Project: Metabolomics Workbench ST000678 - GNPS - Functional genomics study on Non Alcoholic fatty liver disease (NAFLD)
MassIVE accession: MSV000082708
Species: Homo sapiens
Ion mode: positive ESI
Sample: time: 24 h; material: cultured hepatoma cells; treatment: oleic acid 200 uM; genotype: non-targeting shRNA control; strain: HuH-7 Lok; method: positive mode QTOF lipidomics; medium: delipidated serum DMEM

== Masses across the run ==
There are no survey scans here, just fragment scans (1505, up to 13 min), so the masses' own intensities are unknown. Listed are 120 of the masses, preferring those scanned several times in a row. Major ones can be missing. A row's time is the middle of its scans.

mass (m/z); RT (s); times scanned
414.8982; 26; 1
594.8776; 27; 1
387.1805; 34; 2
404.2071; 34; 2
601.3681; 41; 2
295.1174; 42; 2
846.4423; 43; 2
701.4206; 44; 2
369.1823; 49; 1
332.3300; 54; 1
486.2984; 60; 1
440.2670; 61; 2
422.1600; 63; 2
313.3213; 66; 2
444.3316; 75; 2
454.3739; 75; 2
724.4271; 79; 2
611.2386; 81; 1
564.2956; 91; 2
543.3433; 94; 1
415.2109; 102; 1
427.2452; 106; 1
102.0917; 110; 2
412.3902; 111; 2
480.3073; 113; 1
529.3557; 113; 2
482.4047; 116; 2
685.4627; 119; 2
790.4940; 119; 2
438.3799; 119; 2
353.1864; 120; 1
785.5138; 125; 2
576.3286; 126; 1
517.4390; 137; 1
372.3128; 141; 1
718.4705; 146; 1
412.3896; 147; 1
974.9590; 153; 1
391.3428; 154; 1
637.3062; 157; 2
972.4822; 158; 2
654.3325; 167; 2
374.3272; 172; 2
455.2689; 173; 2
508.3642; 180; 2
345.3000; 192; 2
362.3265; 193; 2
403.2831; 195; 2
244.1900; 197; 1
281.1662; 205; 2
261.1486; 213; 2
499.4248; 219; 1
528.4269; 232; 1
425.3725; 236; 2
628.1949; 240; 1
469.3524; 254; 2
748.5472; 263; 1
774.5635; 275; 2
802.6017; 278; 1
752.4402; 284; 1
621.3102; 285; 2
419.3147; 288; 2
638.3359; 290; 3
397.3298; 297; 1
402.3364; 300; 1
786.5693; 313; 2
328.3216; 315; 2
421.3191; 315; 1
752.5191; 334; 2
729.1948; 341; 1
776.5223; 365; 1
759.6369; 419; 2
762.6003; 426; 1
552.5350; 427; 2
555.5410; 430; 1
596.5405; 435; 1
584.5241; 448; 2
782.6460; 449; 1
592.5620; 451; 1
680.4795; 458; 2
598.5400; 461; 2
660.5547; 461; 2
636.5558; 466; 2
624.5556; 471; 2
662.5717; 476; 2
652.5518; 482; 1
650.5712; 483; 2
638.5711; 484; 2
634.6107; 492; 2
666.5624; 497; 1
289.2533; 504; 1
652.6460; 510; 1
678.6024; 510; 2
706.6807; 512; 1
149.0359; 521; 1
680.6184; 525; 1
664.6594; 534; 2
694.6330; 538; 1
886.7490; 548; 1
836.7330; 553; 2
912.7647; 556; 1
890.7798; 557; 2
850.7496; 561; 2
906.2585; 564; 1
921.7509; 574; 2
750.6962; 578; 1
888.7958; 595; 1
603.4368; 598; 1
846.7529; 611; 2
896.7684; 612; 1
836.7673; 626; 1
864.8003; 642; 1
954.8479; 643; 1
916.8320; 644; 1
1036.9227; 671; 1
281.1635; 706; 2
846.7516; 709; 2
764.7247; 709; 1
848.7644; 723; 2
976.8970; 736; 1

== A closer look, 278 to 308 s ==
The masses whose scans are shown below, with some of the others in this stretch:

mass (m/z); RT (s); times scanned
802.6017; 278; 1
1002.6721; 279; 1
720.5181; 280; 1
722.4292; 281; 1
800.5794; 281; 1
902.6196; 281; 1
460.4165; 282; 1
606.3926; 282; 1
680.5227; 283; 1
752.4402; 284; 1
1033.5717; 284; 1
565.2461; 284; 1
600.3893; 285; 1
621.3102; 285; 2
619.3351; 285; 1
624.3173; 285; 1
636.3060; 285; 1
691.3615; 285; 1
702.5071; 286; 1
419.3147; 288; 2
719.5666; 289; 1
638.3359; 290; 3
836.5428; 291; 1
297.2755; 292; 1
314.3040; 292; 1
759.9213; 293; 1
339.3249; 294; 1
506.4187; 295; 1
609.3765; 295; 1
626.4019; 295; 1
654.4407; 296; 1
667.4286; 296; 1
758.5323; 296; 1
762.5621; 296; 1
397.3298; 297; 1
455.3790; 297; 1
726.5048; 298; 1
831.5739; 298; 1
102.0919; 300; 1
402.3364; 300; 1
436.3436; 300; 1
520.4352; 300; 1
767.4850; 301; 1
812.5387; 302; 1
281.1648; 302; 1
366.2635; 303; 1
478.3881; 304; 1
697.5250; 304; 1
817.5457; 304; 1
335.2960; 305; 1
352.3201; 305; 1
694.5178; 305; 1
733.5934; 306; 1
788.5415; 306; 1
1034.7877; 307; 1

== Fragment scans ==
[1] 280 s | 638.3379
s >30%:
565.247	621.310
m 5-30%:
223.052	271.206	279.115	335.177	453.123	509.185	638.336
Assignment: Ion formula probably C33H54NO7P2+.
Candidates for C33H50O7P2 [M+NH4]+, with the chance of each: CC(C)(C)c1ccc(OP2OCC3(CO2)COP(=O)(Oc2ccc(C(C)(C)C)cc2C(C)(C)C)OC3)c(C(C)(C)C)c1, p=39%; not listed, p=61%
Peak assignments: m/z 638.336 C33H54NO7P2+ precursor; m/z 621.310 C33H51O7P2+ (loss of NH3); m/z 565.247 C29H43O7P2+ (loss of C4H11N); m/z 509.185 C25H35O7P2+; m/z 453.123 C21H27O7P2+; m/z 279.115 C15H20O3P+; m/z 271.206 C19H27O+; m/z 223.052 C11H12O3P+

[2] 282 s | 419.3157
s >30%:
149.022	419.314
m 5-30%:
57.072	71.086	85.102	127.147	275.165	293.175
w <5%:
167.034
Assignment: [M+H]+ of C26H42O4; probably Diisononyl phthalate, CC(C)CCCCCCOC(=O)c1ccccc1C(=O)OCCCCCCC(C)C or a near isomer.

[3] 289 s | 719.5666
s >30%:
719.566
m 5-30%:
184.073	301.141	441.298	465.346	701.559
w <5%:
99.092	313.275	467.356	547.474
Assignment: Likely formula C39H79N2O7P ([M+H]+, ion C39H80N2O7P+). This scan alone may not settle the call.
Peak assignments: m/z 719.566 C39H80N2O7P+ precursor; m/z 701.559 C39H78N2O6P+ (loss of H2O); m/z 465.346 C23H50N2O5P+; m/z 441.298 C21H46O7P+; m/z 184.073 C5H15NO4P+; m/z 99.092 C5H11N2+

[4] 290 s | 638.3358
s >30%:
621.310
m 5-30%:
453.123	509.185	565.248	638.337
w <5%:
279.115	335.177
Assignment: Ion formula probably C33H54NO7P2+.
Candidates for C33H50O7P2 [M+NH4]+, with the chance of each: CC(C)(C)c1ccc(OP2OCC3(CO2)COP(=O)(Oc2ccc(C(C)(C)C)cc2C(C)(C)C)OC3)c(C(C)(C)C)c1, p=39%; not listed, p=61%
Peak assignments: m/z 638.337 C33H54NO7P2+ precursor; m/z 621.310 C33H51O7P2+ (loss of NH3); m/z 565.248 C29H43O7P2+ (loss of C4H11N); m/z 509.185 C25H35O7P2+; m/z 453.123 C21H27O7P2+

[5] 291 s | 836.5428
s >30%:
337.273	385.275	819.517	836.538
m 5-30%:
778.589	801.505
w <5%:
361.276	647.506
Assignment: Likely formula C46H75O10P ([M+NH4]+, ion C46H79NO10P+). Class: Glycerophospholipids.
Peak assignments: m/z 836.538 C46H79NO10P+ precursor; m/z 819.517 C46H76O10P+ (loss of NH3); m/z 801.505 C46H74O9P+ (loss of H2O + NH3); m/z 385.275 C25H37O3+; m/z 361.276 C23H37O3+; m/z 337.273 C21H37O3+

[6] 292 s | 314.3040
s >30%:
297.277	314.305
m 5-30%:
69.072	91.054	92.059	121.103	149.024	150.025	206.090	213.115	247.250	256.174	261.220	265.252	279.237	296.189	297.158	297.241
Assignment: The ion is C19H40NO2+. This scan alone may not settle the call.

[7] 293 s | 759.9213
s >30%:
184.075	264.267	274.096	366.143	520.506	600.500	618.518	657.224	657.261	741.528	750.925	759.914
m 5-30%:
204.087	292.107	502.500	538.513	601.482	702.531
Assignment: Unassigned.

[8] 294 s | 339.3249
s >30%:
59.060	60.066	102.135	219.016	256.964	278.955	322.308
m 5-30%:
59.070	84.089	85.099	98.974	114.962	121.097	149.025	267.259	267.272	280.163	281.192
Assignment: Low-mass fragments fit 121.097 C4H13N2O2+, 59.060 C2H7N2+.

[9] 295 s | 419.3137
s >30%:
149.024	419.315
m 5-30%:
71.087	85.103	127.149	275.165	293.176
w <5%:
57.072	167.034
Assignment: [M+H]+ of C26H42O4; probably Diisononyl phthalate, CC(C)CCCCCCOC(=O)c1ccccc1C(=O)OCCCCCCC(C)C or a near isomer. Class: Benzene and substituted derivatives.
Peak assignments: m/z 419.315 C26H43O4+ precursor; m/z 293.176 C17H25O4+; m/z 275.165 C17H23O3+; m/z 167.034 C8H7O4+; m/z 149.024 C8H5O3+; m/z 127.149 C9H19+

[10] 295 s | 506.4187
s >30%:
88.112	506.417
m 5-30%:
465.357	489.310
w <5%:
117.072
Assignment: Low-mass fragments fit 88.112 C5H14N+. Formula candidates: C31H56NO4+, score 0.14.

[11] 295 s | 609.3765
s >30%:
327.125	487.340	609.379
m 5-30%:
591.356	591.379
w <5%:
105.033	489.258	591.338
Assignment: Formula candidates: C37H53O7+, score 0.22.

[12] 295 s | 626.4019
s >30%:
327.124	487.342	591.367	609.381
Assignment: Mass differences fit H2O + NH3 to 591.367. Formula candidates: C30H61NO10P+, score 0.25.

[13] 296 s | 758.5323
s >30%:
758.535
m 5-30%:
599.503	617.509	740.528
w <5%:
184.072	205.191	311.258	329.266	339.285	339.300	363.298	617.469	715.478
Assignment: The ion is C41H77NO9P+.
Peak assignments: m/z 758.535 C41H77NO9P+ precursor; m/z 740.528 C41H75NO8P+ (loss of H2O); m/z 617.509 C39H70O3P+; m/z 617.469 C38H66O4P+; m/z 599.503 C39H67O4+; m/z 311.258 C19H35O3+; m/z 184.072 C5H15NO4P+

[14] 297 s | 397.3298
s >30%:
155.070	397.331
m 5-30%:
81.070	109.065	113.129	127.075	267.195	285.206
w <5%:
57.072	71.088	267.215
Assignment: Likely formula C24H44O4 ([M+H]+, ion C24H45O4+).
Candidates for C24H44O4 [M+H]+, with the chance of each: bis(2-ethylhexyl) cyclohexane-1,2-dicarboxylate, CCCCC(CC)COC(=O)C1CCCCC1C(=O)OCC(CC)CCCC, p=17%; bis(6-methylheptyl) cyclohexane-1,2-dicarboxylate, CC(C)CCCCCOC(=O)C1CCCCC1C(=O)OCCCCCC(C)C, p=13%; bis(2-ethylhexyl) 2-methyl-5-methylidenehexanedioate, C=C(CCC(C)C(=O)OCC(CC)CCCC)C(=O)OCC(CC)CCCC, p=3%; not listed, p=67%
Peak assignments: m/z 397.331 C24H45O4+ precursor; m/z 285.206 C16H29O4+; m/z 267.195 C16H27O3+; m/z 155.070 C8H11O3+; m/z 127.075 C7H11O2+; m/z 109.065 C7H9O+; m/z 81.070 C6H9+

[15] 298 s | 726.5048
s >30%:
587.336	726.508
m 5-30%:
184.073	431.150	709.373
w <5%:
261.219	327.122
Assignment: Ion formula probably C40H73NO8P+.

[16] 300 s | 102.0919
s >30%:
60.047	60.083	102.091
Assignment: Ion formula probably C5H12NO+.

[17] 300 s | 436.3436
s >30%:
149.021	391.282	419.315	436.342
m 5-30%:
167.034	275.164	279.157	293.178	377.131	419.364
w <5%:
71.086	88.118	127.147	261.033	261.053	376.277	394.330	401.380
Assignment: Likely formula C26H42O4 ([M+NH4]+, ion C26H46NO4+). Class: Benzene and substituted derivatives. This scan alone may not settle the call.
Peak assignments: m/z 436.342 C26H46NO4+ precursor; m/z 419.315 C26H43O4+ (loss of NH3); m/z 391.282 C24H39O4+ (loss of C2H7N); m/z 279.157 C16H23O4+; m/z 167.034 C8H7O4+; m/z 71.086 C5H11+

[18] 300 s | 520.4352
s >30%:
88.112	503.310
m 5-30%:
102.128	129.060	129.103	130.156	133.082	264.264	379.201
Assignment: Low-mass fragments fit 129.103 C6H13N2O+, 102.128 C6H16N+, 88.112 C5H14N+.

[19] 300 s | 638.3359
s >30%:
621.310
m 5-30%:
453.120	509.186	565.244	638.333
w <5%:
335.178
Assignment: Ion formula probably C33H54NO7P2+.
Candidates for C33H50O7P2 [M+NH4]+, with the chance of each: CC(C)(C)c1ccc(OP2OCC3(CO2)COP(=O)(Oc2ccc(C(C)(C)C)cc2C(C)(C)C)OC3)c(C(C)(C)C)c1, p=39%; not listed, p=61%
Peak assignments: m/z 638.333 C33H54NO7P2+ precursor; m/z 621.310 C33H51O7P2+ (loss of NH3); m/z 565.244 C29H43O7P2+ (loss of C4H11N); m/z 509.186 C25H35O7P2+; m/z 453.120 C21H27O7P2+

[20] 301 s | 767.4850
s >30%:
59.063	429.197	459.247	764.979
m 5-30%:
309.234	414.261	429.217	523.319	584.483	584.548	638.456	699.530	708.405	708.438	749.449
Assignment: Ion formula probably C40H73NaO10P+. This ion alone may not settle the call.

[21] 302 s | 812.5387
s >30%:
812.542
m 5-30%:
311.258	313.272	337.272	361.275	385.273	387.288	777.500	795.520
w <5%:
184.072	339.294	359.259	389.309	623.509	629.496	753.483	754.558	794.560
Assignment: The ion is C44H79NO10P+. Class: Glycerophospholipids.
Peak assignments: m/z 812.542 C44H79NO10P+ precursor; m/z 795.520 C44H76O10P+ (loss of NH3); m/z 387.288 C25H39O3+; m/z 361.275 C23H37O3+; m/z 359.259 C23H35O3+; m/z 339.294 C24H37N+•; m/z 337.272 C21H37O3+; m/z 313.272 C19H37O3+; m/z 311.258 C19H35O3+

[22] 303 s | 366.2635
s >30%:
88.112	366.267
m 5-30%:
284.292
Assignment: Ion formula probably C21H36NO4+. This scan alone may not settle the call.
Peak assignments: m/z 366.267 C21H36NO4+ precursor; m/z 88.112 C5H14N+

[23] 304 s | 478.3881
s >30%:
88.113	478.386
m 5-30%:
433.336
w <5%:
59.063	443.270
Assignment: Low-mass fragments fit 88.113 C5H14N+. Formula candidates: C29H52NO4+, score 0.56. Top candidate: [M+H]+ of C29H51NO4.

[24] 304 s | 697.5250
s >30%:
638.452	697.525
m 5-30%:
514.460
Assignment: Lipid SM 32:1;O2 (C37H75N2O6P, [M+Na]+); chains and positions are not fixed.
Peak assignments: m/z 697.525 C37H75N2NaO6P+ precursor; m/z 638.452 C34H66NNaO6P+ (loss of C3H9N)

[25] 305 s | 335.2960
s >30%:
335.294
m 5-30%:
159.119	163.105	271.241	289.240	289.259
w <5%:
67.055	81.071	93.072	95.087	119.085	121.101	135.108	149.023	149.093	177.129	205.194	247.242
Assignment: Ion formula probably C22H39O2+. This scan alone may not settle the call.

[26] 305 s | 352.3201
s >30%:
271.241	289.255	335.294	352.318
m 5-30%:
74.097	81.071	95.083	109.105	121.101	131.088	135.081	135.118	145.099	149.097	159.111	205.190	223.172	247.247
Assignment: The ion is C22H42NO2+.
Candidates for C22H38O2 [M+NH4]+, with the chance of each: C=C1CCCC2C1(C)CCC(C)C2(C)CCC(C)CC(=O)OCC, p=14%; CCOC(=O)CC(C)CCC1(C)C(C)CCC2(C)C(C)=CCCC21, p=11%; not listed, p=75%
Peak assignments: m/z 352.318 C22H42NO2+ precursor; m/z 335.294 C22H39O2+ (loss of NH3); m/z 289.255 C20H33O+; m/z 271.241 C20H31+; m/z 149.097 C10H13O+; m/z 135.118 C10H15+; m/z 135.081 C9H11O+; m/z 121.101 C9H13+; m/z 81.071 C6H9+; m/z 74.097 C4H12N+

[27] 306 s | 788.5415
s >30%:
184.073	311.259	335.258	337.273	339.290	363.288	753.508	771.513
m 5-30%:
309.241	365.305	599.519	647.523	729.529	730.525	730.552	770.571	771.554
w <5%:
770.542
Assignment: The ion is C42H79NO10P+. Class: Glycerophospholipids.
Peak assignments: m/z 771.513 C42H76O10P+ (loss of NH3); m/z 753.508 C42H74O9P+ (loss of H2O + NH3); m/z 729.529 C40H76NO8P+•; m/z 647.523 C40H71O6+; m/z 365.305 C23H41O3+; m/z 363.288 C23H39O3+; m/z 339.290 C21H39O3+; m/z 337.273 C21H37O3+; m/z 335.258 C21H35O3+; m/z 311.259 C19H35O3+; m/z 309.241 C19H33O3+; m/z 184.073 C5H15NO4P+

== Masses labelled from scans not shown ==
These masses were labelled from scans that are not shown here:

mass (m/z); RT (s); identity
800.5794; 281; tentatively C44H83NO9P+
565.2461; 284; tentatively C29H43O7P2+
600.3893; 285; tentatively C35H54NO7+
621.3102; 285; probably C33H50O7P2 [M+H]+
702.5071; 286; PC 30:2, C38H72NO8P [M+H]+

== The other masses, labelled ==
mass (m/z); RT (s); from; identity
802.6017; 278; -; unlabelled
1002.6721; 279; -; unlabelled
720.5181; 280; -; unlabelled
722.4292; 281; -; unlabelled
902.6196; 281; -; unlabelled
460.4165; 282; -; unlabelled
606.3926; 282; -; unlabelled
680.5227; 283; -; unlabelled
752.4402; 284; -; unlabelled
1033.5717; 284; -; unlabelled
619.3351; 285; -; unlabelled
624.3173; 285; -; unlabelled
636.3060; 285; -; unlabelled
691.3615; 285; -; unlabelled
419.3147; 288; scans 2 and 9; likely Diisononyl phthalate or an isomer, C26H42O4 [M+H]+, usually a lab contaminant
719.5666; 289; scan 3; probably C39H79N2O7P [M+H]+
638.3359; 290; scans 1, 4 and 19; tentatively C33H54NO7P2+
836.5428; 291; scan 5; probably C46H75O10P [M+NH4]+
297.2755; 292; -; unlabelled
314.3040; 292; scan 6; probably C19H40NO2+
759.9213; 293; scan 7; unlabelled
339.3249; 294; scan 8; unlabelled
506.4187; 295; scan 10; unlabelled
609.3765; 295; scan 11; unlabelled
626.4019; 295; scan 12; unlabelled
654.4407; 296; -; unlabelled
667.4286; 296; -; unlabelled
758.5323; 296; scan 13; C41H77NO9P+
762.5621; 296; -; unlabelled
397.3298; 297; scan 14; probably C24H44O4 [M+H]+
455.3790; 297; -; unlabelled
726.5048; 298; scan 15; tentatively C40H73NO8P+
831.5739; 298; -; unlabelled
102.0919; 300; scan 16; tentatively C5H12NO+
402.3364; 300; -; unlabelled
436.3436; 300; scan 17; probably C26H42O4 [M+NH4]+
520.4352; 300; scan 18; unlabelled
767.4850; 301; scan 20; tentatively C40H73NaO10P+
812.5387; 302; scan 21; C44H79NO10P+
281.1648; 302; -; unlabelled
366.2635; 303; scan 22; tentatively C21H36NO4+
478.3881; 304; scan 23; unlabelled
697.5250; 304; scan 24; SM 32:1;O2, C37H75N2O6P [M+Na]+
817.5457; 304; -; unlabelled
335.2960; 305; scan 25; tentatively C22H39O2+
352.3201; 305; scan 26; C22H42NO2+
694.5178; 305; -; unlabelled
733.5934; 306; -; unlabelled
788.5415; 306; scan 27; C42H79NO10P+
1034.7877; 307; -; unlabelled